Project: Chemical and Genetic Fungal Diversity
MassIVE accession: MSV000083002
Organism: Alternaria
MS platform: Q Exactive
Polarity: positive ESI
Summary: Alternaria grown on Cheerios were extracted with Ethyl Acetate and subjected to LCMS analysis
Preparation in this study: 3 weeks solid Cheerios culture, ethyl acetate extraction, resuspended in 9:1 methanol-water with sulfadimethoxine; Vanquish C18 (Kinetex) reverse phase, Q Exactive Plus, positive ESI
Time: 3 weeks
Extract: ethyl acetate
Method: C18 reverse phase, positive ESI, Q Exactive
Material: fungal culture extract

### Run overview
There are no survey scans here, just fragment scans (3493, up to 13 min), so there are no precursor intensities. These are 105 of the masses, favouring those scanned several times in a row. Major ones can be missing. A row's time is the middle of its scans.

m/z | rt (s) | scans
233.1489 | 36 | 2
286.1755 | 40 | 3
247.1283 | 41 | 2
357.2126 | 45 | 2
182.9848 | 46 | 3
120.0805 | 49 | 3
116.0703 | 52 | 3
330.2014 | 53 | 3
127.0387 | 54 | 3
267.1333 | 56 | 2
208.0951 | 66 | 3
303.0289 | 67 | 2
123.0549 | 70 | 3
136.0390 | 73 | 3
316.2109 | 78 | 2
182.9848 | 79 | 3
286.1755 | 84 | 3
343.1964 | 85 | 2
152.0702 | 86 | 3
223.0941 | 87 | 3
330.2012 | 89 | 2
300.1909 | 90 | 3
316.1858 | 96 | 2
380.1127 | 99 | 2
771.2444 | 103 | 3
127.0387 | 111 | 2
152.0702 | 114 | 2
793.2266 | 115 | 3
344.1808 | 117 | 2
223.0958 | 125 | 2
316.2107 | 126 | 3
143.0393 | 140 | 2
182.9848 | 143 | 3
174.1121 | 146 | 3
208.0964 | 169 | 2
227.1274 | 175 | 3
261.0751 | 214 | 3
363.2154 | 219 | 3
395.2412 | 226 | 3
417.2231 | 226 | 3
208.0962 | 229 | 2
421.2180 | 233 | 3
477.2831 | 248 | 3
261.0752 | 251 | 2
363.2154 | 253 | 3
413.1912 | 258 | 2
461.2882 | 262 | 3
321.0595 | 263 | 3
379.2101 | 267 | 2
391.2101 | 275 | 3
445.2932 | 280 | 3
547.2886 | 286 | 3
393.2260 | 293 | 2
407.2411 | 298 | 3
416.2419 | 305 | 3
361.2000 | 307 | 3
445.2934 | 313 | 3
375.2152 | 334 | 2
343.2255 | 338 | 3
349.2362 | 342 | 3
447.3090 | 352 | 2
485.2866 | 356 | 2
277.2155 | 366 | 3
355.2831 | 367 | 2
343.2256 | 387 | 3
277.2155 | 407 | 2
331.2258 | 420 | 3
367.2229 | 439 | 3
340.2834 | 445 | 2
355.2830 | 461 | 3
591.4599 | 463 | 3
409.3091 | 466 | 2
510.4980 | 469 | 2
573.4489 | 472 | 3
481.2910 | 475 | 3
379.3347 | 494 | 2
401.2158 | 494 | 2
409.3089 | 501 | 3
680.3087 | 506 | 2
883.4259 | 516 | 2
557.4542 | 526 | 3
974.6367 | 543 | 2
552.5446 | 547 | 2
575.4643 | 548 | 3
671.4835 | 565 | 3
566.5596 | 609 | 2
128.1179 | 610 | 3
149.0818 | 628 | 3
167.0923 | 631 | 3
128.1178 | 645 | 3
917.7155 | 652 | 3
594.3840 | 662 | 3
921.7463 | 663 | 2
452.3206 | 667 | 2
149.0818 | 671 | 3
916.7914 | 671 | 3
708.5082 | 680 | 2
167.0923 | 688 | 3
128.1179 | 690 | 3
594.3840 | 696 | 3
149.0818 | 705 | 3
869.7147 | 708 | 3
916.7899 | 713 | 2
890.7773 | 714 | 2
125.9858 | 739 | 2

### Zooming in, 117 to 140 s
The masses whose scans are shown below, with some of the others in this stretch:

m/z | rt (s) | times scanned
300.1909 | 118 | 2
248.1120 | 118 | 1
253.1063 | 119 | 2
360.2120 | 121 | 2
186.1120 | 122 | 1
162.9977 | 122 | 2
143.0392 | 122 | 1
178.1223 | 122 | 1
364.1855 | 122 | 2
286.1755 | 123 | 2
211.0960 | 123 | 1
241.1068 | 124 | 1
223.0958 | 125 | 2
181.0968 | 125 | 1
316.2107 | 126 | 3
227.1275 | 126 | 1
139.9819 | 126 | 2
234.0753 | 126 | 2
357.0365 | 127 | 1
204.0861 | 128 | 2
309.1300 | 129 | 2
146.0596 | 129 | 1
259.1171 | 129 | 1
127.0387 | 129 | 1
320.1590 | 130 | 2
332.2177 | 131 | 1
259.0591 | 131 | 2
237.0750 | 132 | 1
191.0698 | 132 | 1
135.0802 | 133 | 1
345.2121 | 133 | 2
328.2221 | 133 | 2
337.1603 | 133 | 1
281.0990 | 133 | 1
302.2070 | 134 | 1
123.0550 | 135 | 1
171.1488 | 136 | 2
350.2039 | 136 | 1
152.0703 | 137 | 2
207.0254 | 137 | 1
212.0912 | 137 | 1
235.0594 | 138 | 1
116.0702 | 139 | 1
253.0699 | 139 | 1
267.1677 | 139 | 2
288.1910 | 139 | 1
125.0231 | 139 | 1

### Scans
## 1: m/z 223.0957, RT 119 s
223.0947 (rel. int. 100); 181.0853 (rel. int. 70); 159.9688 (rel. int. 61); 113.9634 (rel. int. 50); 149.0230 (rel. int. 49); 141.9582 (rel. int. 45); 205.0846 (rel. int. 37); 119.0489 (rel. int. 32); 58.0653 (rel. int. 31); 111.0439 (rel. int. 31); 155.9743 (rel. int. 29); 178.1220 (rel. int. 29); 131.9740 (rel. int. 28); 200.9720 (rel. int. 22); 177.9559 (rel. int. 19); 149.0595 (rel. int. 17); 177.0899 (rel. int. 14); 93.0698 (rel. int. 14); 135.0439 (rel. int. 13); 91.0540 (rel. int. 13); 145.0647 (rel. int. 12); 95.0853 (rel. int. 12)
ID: Ion C12H15O4+, likely [M+H]+ of C12H14O4; structure open.
Peaks:
223.0947 C12H15O4+ (precursor)
205.0846 C12H13O3+ loss of H2O
181.0853 C10H13O3+ loss of C2H2O
177.0899 C11H13O2+ loss of CH2O2
149.0595 C9H9O2+ loss of C3H6O2
149.0230 C8H5O3+ loss of C4H10O
145.0647 C10H9O+ loss of C2H6O3
135.0439 C8H7O2+ loss of C4H8O2
119.0489 C8H7O+
111.0439 C6H7O2+
95.0853 C7H11+
93.0698 C7H9+
91.0540 C7H7+

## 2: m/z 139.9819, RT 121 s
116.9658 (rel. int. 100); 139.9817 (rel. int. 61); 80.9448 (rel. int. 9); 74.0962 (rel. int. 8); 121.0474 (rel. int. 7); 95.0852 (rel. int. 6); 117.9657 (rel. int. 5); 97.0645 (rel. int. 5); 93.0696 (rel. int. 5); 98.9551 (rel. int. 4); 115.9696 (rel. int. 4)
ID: No annotation.

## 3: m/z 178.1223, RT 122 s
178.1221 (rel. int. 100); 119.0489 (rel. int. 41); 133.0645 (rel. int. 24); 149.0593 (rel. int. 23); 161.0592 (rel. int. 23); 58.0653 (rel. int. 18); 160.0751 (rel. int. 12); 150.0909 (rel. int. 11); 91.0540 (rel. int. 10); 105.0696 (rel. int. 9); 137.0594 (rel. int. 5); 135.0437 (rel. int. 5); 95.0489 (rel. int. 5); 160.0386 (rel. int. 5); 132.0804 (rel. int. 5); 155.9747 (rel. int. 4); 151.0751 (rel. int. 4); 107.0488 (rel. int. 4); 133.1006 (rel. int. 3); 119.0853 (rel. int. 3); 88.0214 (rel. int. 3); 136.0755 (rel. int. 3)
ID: Composition C11H16NO+; not identified further.
Peaks:
178.1221 C11H16NO+ (precursor)
150.0909 C9H12NO+ loss of C2H4
136.0755 C8H10NO+ loss of C3H6
133.1006 C10H13+ loss of CH3NO
133.0645 C9H9O+ loss of C2H7N
132.0804 C9H10N+ loss of C2H6O
119.0853 C9H11+ loss of C2H5NO
119.0489 C8H7O+ loss of C3H9N
107.0488 C7H7O+ loss of C4H9N
105.0696 C8H9+ loss of C3H7NO
95.0489 C6H7O+ loss of C5H9N
91.0540 C7H7+ loss of C4H9NO
58.0653 C3H8N+
Ranked candidates for C11H16NO [M]+:
(2-formylphenyl)methyl-trimethylazanium, C[N+](C)(C)Cc1ccccc1C=O, p=25%
trimethyl(phenacyl)azanium, C[N+](C)(C)CC(=O)c1ccccc1, p=4%
(3-formylphenyl)methyl-trimethylazanium, C[N+](C)(C)Cc1cccc(C=O)c1, p=3%
other, p=68%

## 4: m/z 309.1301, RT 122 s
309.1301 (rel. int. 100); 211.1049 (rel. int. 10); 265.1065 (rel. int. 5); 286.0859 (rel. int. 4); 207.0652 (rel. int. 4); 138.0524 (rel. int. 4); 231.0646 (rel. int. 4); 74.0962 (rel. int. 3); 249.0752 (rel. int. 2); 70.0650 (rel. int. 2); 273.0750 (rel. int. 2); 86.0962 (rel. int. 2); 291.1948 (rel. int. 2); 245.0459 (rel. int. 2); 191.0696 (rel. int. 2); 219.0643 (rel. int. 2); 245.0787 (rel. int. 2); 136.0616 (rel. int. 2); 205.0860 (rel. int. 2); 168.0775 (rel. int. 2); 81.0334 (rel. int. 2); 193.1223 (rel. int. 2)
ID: Small ions: 136.0616 C5H6N5+, 86.0962 C5H12N+, 81.0334 C5H5O+, 74.0962 C4H12N+, 70.0650 C4H8N+.

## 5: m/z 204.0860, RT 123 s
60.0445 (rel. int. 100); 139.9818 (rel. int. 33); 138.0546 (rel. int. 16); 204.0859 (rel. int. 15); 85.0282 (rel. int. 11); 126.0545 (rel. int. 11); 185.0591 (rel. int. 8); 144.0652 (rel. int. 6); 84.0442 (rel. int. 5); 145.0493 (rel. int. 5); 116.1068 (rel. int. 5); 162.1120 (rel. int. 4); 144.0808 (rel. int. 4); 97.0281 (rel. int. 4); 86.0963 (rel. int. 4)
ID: Ion formula probably C8H14NO5+.
Peaks:
204.0859 C8H14NO5+ (precursor)
145.0493 C6H9O4+ loss of C2H5NO
144.0652 C6H10NO3+ loss of C2H4O2
138.0546 C7H8NO2+
126.0545 C6H8NO2+ loss of C2H6O3
116.1068 C6H14NO+ loss of C2O4
97.0281 C5H5O2+
86.0963 C5H12N+
85.0282 C4H5O2+
84.0442 C4H6NO+
60.0445 C2H6NO+

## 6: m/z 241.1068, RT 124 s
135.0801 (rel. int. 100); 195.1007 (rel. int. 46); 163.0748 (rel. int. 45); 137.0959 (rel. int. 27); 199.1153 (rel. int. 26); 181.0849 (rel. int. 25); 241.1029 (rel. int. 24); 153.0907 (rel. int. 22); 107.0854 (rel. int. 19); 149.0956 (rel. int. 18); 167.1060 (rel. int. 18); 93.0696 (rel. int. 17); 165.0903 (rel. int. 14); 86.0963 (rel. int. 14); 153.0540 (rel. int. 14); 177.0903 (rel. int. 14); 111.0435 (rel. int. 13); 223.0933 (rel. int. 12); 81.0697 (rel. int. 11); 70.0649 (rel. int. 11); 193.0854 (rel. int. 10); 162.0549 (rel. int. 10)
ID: Formula only (level 4): ion C12H17O5+; adduct uncertain.
Peaks:
195.1007 C11H15O3+ loss of CH2O2
193.0854 C11H13O3+ loss of CH4O2
181.0849 C10H13O3+ loss of C2H4O2
177.0903 C11H13O2+ loss of CH2O2 + H2O
167.1060 C10H15O2+ loss of C2H2O3
165.0903 C10H13O2+ loss of C2H4O3
163.0748 C10H11O2+ loss of C2H6O3
153.0907 C9H13O2+ loss of C3H4O3
153.0540 C8H9O3+ loss of C4H8O2
149.0956 C10H13O+ loss of C2H4O4
137.0959 C9H13O+
135.0801 C9H11O+
111.0435 C6H7O2+
107.0854 C8H11+
93.0696 C7H9+
81.0697 C6H9+

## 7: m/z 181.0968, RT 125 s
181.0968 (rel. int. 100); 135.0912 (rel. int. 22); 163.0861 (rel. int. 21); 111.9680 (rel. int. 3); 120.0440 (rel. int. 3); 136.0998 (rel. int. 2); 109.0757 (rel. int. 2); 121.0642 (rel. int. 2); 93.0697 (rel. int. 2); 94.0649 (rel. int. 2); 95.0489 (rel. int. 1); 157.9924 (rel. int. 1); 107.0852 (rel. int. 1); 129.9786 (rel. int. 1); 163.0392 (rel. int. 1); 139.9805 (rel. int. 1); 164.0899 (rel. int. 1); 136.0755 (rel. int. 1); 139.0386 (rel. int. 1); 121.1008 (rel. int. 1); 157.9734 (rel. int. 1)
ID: Composition C9H13N2O2+; not identified further. Possibly formed in the source.
Peaks:
181.0968 C9H13N2O2+ (precursor)
163.0861 C9H11N2O+ loss of H2O
136.0998 C8H12N2+•
136.0755 C8H10NO+ loss of CH3NO
135.0912 C8H11N2+ loss of CH2O2
121.0642 C8H9O+ loss of CH4N2O
120.0440 C7H6NO+ loss of C2H7NO
109.0757 C6H9N2+ loss of C3H4O2
107.0852 C8H11+ loss of CH2N2O2
95.0489 C6H7O+ loss of C3H6N2O
94.0649 C6H8N+ loss of C3H5NO2
93.0697 C7H9+ loss of C2H4N2O2

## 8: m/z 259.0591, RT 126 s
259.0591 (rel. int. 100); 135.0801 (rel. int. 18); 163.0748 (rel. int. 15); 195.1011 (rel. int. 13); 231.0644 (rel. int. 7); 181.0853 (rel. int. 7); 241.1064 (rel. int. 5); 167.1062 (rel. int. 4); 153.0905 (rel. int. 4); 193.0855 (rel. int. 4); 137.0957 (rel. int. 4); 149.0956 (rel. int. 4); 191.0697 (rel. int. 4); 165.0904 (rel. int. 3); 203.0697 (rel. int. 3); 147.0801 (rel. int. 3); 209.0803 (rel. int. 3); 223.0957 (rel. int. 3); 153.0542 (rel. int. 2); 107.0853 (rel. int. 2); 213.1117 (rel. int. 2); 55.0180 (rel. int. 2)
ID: Composition C14H11O5+; not identified further. This scan alone may not settle the call.

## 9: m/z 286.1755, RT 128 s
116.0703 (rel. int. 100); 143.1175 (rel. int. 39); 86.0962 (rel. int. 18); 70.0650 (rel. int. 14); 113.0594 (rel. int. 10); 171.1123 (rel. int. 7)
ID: Tentatively Ala-Val-Pro, CC(N)C(=O)NC(C(=O)N1CCCC1C(=O)O)C(C)C or a related isomer (C13H23N3O4, [M+H]+). Likely class: Carboxylic acids and derivatives.
Peaks:
171.1123 C8H15N2O2+
143.1175 C7H15N2O+
116.0703 C5H10NO2+
113.0594 C6H9O2+
86.0962 C5H12N+
70.0650 C4H8N+
Ranked candidates for C13H23N3O4 [M+H]+:
Ala-Val-Pro, CC(N)C(=O)NC(C(=O)N1CCCC1C(=O)O)C(C)C, p=42%
Val-Ala-Pro, CC(NC(=O)C(N)C(C)C)C(=O)N1CCCC1C(=O)O, p=4%
CC(C)CC(N)C(=O)NCC(=O)N1CCCC1C(=O)O, p=4%
other, p=50%

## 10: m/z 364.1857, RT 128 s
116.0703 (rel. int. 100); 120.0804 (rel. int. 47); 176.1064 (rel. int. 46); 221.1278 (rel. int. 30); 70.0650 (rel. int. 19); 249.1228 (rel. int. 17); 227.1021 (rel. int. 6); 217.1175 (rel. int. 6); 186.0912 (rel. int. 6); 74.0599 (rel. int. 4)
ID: Likely Phe-Thr-Pro, CC(O)C(NC(=O)C(N)Cc1ccccc1)C(=O)N1CCCC1C(=O)O or a close isomer (C18H25N3O5, [M+H]+). Likely class: Carboxylic acids and derivatives.
Peaks:
249.1228 C13H17N2O3+
227.1021 C10H15N2O4+
221.1278 C12H17N2O2+
217.1175 C9H17N2O4+
186.0912 C12H12NO+
176.1064 C11H14NO+
120.0804 C8H10N+
116.0703 C5H10NO2+
74.0599 C3H8NO+
70.0650 C4H8N+

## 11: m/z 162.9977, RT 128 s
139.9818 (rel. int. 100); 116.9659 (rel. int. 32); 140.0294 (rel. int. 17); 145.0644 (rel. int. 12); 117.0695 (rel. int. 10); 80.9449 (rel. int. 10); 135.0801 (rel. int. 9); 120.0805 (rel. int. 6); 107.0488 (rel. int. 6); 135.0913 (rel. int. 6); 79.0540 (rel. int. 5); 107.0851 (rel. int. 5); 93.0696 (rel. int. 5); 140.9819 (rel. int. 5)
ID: Likely inorganic or metal-containing ion. This scan alone may not settle the call.

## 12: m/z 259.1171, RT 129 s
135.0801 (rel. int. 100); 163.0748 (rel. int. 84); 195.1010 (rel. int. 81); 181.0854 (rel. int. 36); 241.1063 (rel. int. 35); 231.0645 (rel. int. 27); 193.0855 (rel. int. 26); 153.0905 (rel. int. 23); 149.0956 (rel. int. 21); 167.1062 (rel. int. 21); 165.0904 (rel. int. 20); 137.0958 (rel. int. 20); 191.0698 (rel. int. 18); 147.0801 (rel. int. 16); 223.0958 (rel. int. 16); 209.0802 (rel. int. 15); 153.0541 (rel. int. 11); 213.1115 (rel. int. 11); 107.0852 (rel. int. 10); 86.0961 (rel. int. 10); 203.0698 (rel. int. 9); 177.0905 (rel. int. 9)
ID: Formula only (level 4): C12H18O6, [M+H]+.
Peaks:
241.1063 C12H17O5+ loss of H2O
223.0958 C12H15O4+ loss of 2 H2O
213.1115 C11H17O4+ loss of CH2O2
209.0802 C11H13O4+
195.1010 C11H15O3+ loss of CH2O2 + H2O
193.0855 C11H13O3+
191.0698 C11H11O3+
181.0854 C10H13O3+ loss of C2H6O3
177.0905 C11H13O2+
167.1062 C10H15O2+ loss of C2H4O4
165.0904 C10H13O2+ loss of C2H6O4
163.0748 C10H11O2+
153.0905 C9H13O2+
153.0541 C8H9O3+
149.0956 C10H13O+
147.0801 C10H11O+
137.0958 C9H13O+
135.0801 C9H11O+
107.0852 C8H11+

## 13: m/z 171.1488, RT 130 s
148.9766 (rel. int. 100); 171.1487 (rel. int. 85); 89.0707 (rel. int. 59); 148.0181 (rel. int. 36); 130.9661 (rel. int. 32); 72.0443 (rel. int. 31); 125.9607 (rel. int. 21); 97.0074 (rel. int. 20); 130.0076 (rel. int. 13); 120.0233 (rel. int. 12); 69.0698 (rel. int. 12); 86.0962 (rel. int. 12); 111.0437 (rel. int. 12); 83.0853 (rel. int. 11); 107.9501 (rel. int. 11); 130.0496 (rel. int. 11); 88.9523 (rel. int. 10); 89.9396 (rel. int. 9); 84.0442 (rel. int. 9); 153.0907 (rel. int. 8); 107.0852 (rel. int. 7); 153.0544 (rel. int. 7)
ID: Composition C9H19N2O+; not identified further. This scan alone may not settle the call. Some main peaks are unassigned, so the spectrum may be mixed.

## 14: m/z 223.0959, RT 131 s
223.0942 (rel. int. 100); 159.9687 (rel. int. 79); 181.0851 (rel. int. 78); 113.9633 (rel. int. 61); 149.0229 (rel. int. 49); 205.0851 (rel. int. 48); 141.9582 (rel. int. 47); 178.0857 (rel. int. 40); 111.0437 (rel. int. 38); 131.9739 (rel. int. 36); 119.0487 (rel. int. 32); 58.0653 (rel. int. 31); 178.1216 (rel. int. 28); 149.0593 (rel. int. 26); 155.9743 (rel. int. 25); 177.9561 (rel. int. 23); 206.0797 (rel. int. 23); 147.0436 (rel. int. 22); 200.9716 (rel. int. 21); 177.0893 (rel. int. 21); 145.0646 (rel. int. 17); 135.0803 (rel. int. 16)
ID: Neutral losses: H2O to 205.0851, C2H2O to 181.0851. Small ions: 135.0803 C9H11O+, 111.0437 C6H7O2+, 58.0653 C3H8N+.

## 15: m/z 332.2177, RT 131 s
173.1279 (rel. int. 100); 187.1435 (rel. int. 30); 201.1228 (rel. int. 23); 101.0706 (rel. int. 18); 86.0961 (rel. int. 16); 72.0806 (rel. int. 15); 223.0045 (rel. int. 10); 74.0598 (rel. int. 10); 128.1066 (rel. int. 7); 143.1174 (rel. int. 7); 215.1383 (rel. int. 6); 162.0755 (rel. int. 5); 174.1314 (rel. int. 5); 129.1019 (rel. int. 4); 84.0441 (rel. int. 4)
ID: Ion C15H30N3O5+, likely [M+H]+ of C15H29N3O5; structure open.
Peaks:
215.1383 C10H19N2O3+
201.1228 C9H17N2O3+
187.1435 C9H19N2O2+
173.1279 C8H17N2O2+
162.0755 C6H12NO4+
143.1174 C7H15N2O+
129.1019 C6H13N2O+
128.1066 C7H14NO+
101.0706 C4H9N2O+
86.0961 C5H12N+
84.0441 C4H6NO+
74.0598 C3H8NO+
72.0806 C4H10N+
Ranked candidates for C15H29N3O5 [M+H]+:
Thr-Val-Leu, CC(C)CC(NC(=O)C(NC(=O)C(N)C(C)O)C(C)C)C(=O)O, p=20%
Thr-Val-Ile, CCC(C)C(NC(=O)C(NC(=O)C(N)C(C)O)C(C)C)C(=O)O, p=14%
other, p=66%

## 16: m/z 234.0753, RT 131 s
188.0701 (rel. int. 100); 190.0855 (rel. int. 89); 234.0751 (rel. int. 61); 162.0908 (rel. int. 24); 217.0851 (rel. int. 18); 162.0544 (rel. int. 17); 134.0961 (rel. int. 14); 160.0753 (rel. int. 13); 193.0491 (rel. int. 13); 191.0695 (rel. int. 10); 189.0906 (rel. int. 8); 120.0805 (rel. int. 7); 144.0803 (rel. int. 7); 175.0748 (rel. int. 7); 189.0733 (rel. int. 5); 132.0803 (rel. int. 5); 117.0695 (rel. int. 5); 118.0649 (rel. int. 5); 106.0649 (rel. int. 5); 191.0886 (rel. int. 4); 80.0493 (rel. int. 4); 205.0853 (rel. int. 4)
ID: Composition C12H12NO4+; not identified further. This scan alone may not settle the call.
Peaks:
234.0751 C12H12NO4+ (precursor)
193.0491 C10H9O4+ loss of C2H3N
191.0695 C11H11O3+ loss of HNCO
190.0855 C11H12NO2+ loss of CO2
188.0701 C11H10NO2+ loss of CH2O2
175.0748 C11H11O2+ loss of CHNO2
162.0908 C10H12NO+ loss of C2O3
162.0544 C9H8NO2+ loss of C3H4O2
160.0753 C10H10NO+ loss of C2H2O3
144.0803 C10H10N+ loss of C2H2O4
134.0961 C9H12N+ loss of C3O4
132.0803 C9H10N+
120.0805 C8H10N+
118.0649 C8H8N+
117.0695 C9H9+
106.0649 C7H8N+
80.0493 C5H6N+

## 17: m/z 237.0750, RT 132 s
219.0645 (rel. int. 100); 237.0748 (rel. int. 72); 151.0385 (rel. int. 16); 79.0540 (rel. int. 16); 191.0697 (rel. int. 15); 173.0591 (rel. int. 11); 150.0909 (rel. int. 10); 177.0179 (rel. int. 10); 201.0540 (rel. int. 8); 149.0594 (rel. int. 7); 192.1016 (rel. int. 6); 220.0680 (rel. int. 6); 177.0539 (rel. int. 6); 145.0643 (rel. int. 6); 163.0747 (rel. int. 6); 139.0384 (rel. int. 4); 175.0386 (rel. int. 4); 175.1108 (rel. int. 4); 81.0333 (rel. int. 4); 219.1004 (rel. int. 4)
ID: Composition C12H13O5+; not identified further.
Peaks:
237.0748 C12H13O5+ (precursor)
219.0645 C12H11O4+ loss of H2O
201.0540 C12H9O3+ loss of 2 H2O
191.0697 C11H11O3+ loss of CH2O2
177.0539 C10H9O3+ loss of C2H4O2
177.0179 C9H5O4+ loss of C3H8O
175.0386 C10H7O3+ loss of C2H6O2
173.0591 C11H9O2+ loss of CH2O2 + H2O
163.0747 C10H11O2+ loss of C2H2O3
151.0385 C8H7O3+ loss of C4H6O2
149.0594 C9H9O2+ loss of C3H4O3
145.0643 C10H9O+ loss of C2H4O4
139.0384 C7H7O3+ loss of C5H6O2
81.0333 C5H5O+
79.0540 C6H7+

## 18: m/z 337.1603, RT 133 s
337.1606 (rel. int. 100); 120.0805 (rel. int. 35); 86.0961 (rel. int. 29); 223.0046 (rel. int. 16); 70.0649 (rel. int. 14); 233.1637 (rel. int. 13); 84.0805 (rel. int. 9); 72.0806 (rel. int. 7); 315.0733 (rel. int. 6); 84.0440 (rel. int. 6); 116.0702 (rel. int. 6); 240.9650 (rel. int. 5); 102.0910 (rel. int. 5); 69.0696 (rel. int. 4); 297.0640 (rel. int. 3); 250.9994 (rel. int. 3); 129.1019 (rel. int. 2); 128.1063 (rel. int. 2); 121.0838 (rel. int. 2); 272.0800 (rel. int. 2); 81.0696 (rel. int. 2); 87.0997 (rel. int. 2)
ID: Small ions: 129.1019 C6H13N2O+, 128.1063 C7H14NO+, 120.0805 C8H10N+, 116.0702 C5H10NO2+, 102.0910 C5H12NO+, 86.0961 C5H12N+, 84.0805 C5H10N+, 84.0440 C4H6NO+, 81.0696 C6H9+, 72.0806 C4H10N+, 70.0649 C4H8N+, 69.0696 C5H9+.

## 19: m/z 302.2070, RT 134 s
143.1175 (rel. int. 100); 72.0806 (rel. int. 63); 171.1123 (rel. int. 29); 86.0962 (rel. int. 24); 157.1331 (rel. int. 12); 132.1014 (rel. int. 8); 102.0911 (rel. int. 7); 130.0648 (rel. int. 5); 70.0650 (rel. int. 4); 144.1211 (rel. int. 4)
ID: Ion C14H28N3O4+, likely [M+H]+ of C14H27N3O4; structure open.
Peaks:
171.1123 C8H15N2O2+
157.1331 C8H17N2O+
143.1175 C7H15N2O+
132.1014 C6H14NO2+
130.0648 C9H8N+
102.0911 C5H12NO+
86.0962 C5H12N+
72.0806 C4H10N+
70.0650 C4H8N+
Ranked candidates for C14H27N3O4 [M+H]+:
Ala-Val-Ile, CCC(C)C(NC(=O)C(NC(=O)C(C)N)C(C)C)C(=O)O, p=18%
Ala-Val-Leu, CC(C)CC(NC(=O)C(NC(=O)C(C)N)C(C)C)C(=O)O, p=12%
other, p=70%

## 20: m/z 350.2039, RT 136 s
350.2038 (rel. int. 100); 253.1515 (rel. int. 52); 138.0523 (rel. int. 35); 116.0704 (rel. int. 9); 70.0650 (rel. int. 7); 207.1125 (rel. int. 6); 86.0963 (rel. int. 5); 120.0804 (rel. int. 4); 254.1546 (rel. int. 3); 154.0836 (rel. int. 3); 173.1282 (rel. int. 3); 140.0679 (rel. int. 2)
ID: Ion C16H29N3NaO4+, likely [M+Na]+ of C16H29N3O4; structure open. Likely class: Carboxylic acids and derivatives.
Peaks:
350.2038 C16H29N3NaO4+ (precursor)
253.1515 C11H22N2NaO3+ loss of C5H7NO
207.1125 C11H15N2O2+
173.1282 C8H17N2O2+
154.0836 C6H13NNaO2+
140.0679 C5H11NNaO2+
138.0523 C5H9NNaO2+
120.0804 C8H10N+
116.0704 C5H10NO2+
86.0963 C5H12N+
70.0650 C4H8N+
Ranked candidates for C16H29N3O4 [M+Na]+:
Val-Leu-Pro, CC(C)CC(NC(=O)C(N)C(C)C)C(=O)N1CCCC1C(=O)O, p=22%
Val-Ile-Pro, CCC(C)C(NC(=O)C(N)C(C)C)C(=O)N1CCCC1C(=O)O, p=14%
other, p=64%

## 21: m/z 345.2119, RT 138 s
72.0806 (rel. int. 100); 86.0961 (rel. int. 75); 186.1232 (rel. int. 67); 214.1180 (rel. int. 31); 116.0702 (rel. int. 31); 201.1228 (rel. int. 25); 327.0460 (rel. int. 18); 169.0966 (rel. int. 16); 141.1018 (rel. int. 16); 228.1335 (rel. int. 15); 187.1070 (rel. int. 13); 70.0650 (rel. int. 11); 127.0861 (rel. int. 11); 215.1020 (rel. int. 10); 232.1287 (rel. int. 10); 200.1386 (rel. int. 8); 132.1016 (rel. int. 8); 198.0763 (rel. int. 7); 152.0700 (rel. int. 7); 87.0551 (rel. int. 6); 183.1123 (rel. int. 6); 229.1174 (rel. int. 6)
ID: Ion C15H29N4O5+, likely [M+H]+ of C15H28N4O5; structure open.
Peaks:
232.1287 C9H18N3O4+
229.1174 C10H17N2O4+
228.1335 C10H18N3O3+
215.1020 C9H15N2O4+
214.1180 C9H16N3O3+
201.1228 C9H17N2O3+
200.1386 C9H18N3O2+
198.0763 C9H12NO4+
187.1070 C8H15N2O3+
186.1232 C8H16N3O2+
183.1123 C9H15N2O2+
169.0966 C8H13N2O2+
152.0700 C8H10NO2+
141.1018 C7H13N2O+
132.1016 C6H14NO2+
127.0861 C6H11N2O+
116.0702 C5H10NO2+
87.0551 C3H7N2O+
86.0961 C5H12N+
72.0806 C4H10N+
70.0650 C4H8N+
Ranked candidates for C15H28N4O5 [M+H]+:
Val-Asn-Ile, CCC(C)C(NC(=O)C(CC(N)=O)NC(=O)C(N)C(C)C)C(=O)O, p=17%
Val-Asn-Leu, CC(C)CC(NC(=O)C(CC(N)=O)NC(=O)C(N)C(C)C)C(=O)O, p=14%
other, p=69%

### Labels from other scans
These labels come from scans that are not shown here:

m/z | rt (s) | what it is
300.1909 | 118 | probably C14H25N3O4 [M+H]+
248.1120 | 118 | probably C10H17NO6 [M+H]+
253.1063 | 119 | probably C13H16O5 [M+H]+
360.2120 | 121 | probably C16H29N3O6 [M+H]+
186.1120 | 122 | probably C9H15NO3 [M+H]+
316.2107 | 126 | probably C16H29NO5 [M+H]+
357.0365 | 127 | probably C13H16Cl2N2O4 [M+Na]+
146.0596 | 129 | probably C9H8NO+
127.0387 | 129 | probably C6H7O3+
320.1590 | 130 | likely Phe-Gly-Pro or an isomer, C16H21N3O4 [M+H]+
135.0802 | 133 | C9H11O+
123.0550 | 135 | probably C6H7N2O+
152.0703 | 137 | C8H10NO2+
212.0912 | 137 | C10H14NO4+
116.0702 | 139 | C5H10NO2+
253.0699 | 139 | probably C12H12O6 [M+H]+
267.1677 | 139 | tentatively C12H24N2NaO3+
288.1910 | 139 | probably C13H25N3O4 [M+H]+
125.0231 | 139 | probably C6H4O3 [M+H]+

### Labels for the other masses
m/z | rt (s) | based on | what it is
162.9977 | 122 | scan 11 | probably an inorganic or metal-containing ion
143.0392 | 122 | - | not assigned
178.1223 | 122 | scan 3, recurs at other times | C11H16NO+ (perhaps background, or a peak's tail)
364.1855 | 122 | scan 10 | likely Phe-Thr-Pro or an isomer, C18H25N3O5 [M+H]+
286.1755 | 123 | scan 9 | tentatively Ala-Val-Pro or an isomer, C13H23N3O4 [M+H]+
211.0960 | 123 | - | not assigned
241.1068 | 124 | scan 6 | C12H17O5+
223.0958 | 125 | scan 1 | probably C12H14O4 [M+H]+
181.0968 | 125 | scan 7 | C9H13N2O2+
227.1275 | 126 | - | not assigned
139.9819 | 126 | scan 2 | not assigned
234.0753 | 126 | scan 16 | probably C12H12NO4+
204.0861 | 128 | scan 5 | tentatively C8H14NO5+
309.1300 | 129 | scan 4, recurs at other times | not assigned (perhaps background, or a peak's tail)
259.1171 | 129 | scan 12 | probably C12H18O6 [M+H]+
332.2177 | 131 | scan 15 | probably C15H29N3O5 [M+H]+
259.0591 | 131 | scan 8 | probably C14H11O5+
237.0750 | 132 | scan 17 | C12H13O5+
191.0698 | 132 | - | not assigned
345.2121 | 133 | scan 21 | probably C15H28N4O5 [M+H]+
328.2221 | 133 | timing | probably [M+H]+ of the molecule that gives 350.2039 (C16H29N3O4)
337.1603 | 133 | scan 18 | not assigned
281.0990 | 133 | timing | probably [M+Na]+ of the molecule that gives 259.1171 (C12H18O6)
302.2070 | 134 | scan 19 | probably C14H27N3O4 [M+H]+
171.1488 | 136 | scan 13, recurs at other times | probably C9H19N2O+ (the spectrum may be mixed) (perhaps background, or a peak's tail)
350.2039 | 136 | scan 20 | probably C16H29N3O4 [M+Na]+
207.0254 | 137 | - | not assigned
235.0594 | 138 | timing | probably [M+H-H2O]+ of the molecule that gives 253.0699 (C12H12O6)

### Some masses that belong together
- At 129 s, 2 masses probably come from one molecule, C12H18O6: 259.1171 [M+H]+ and 281.0990 [M+Na]+.
- At 136 s, 2 masses probably come from one molecule, C16H29N3O4: 350.2039 [M+Na]+ and 328.2221 [M+H]+.
- At 139 s, 2 masses probably come from one molecule, C12H12O6: 253.0699 [M+H]+ and 235.0594 [M+H-H2O]+.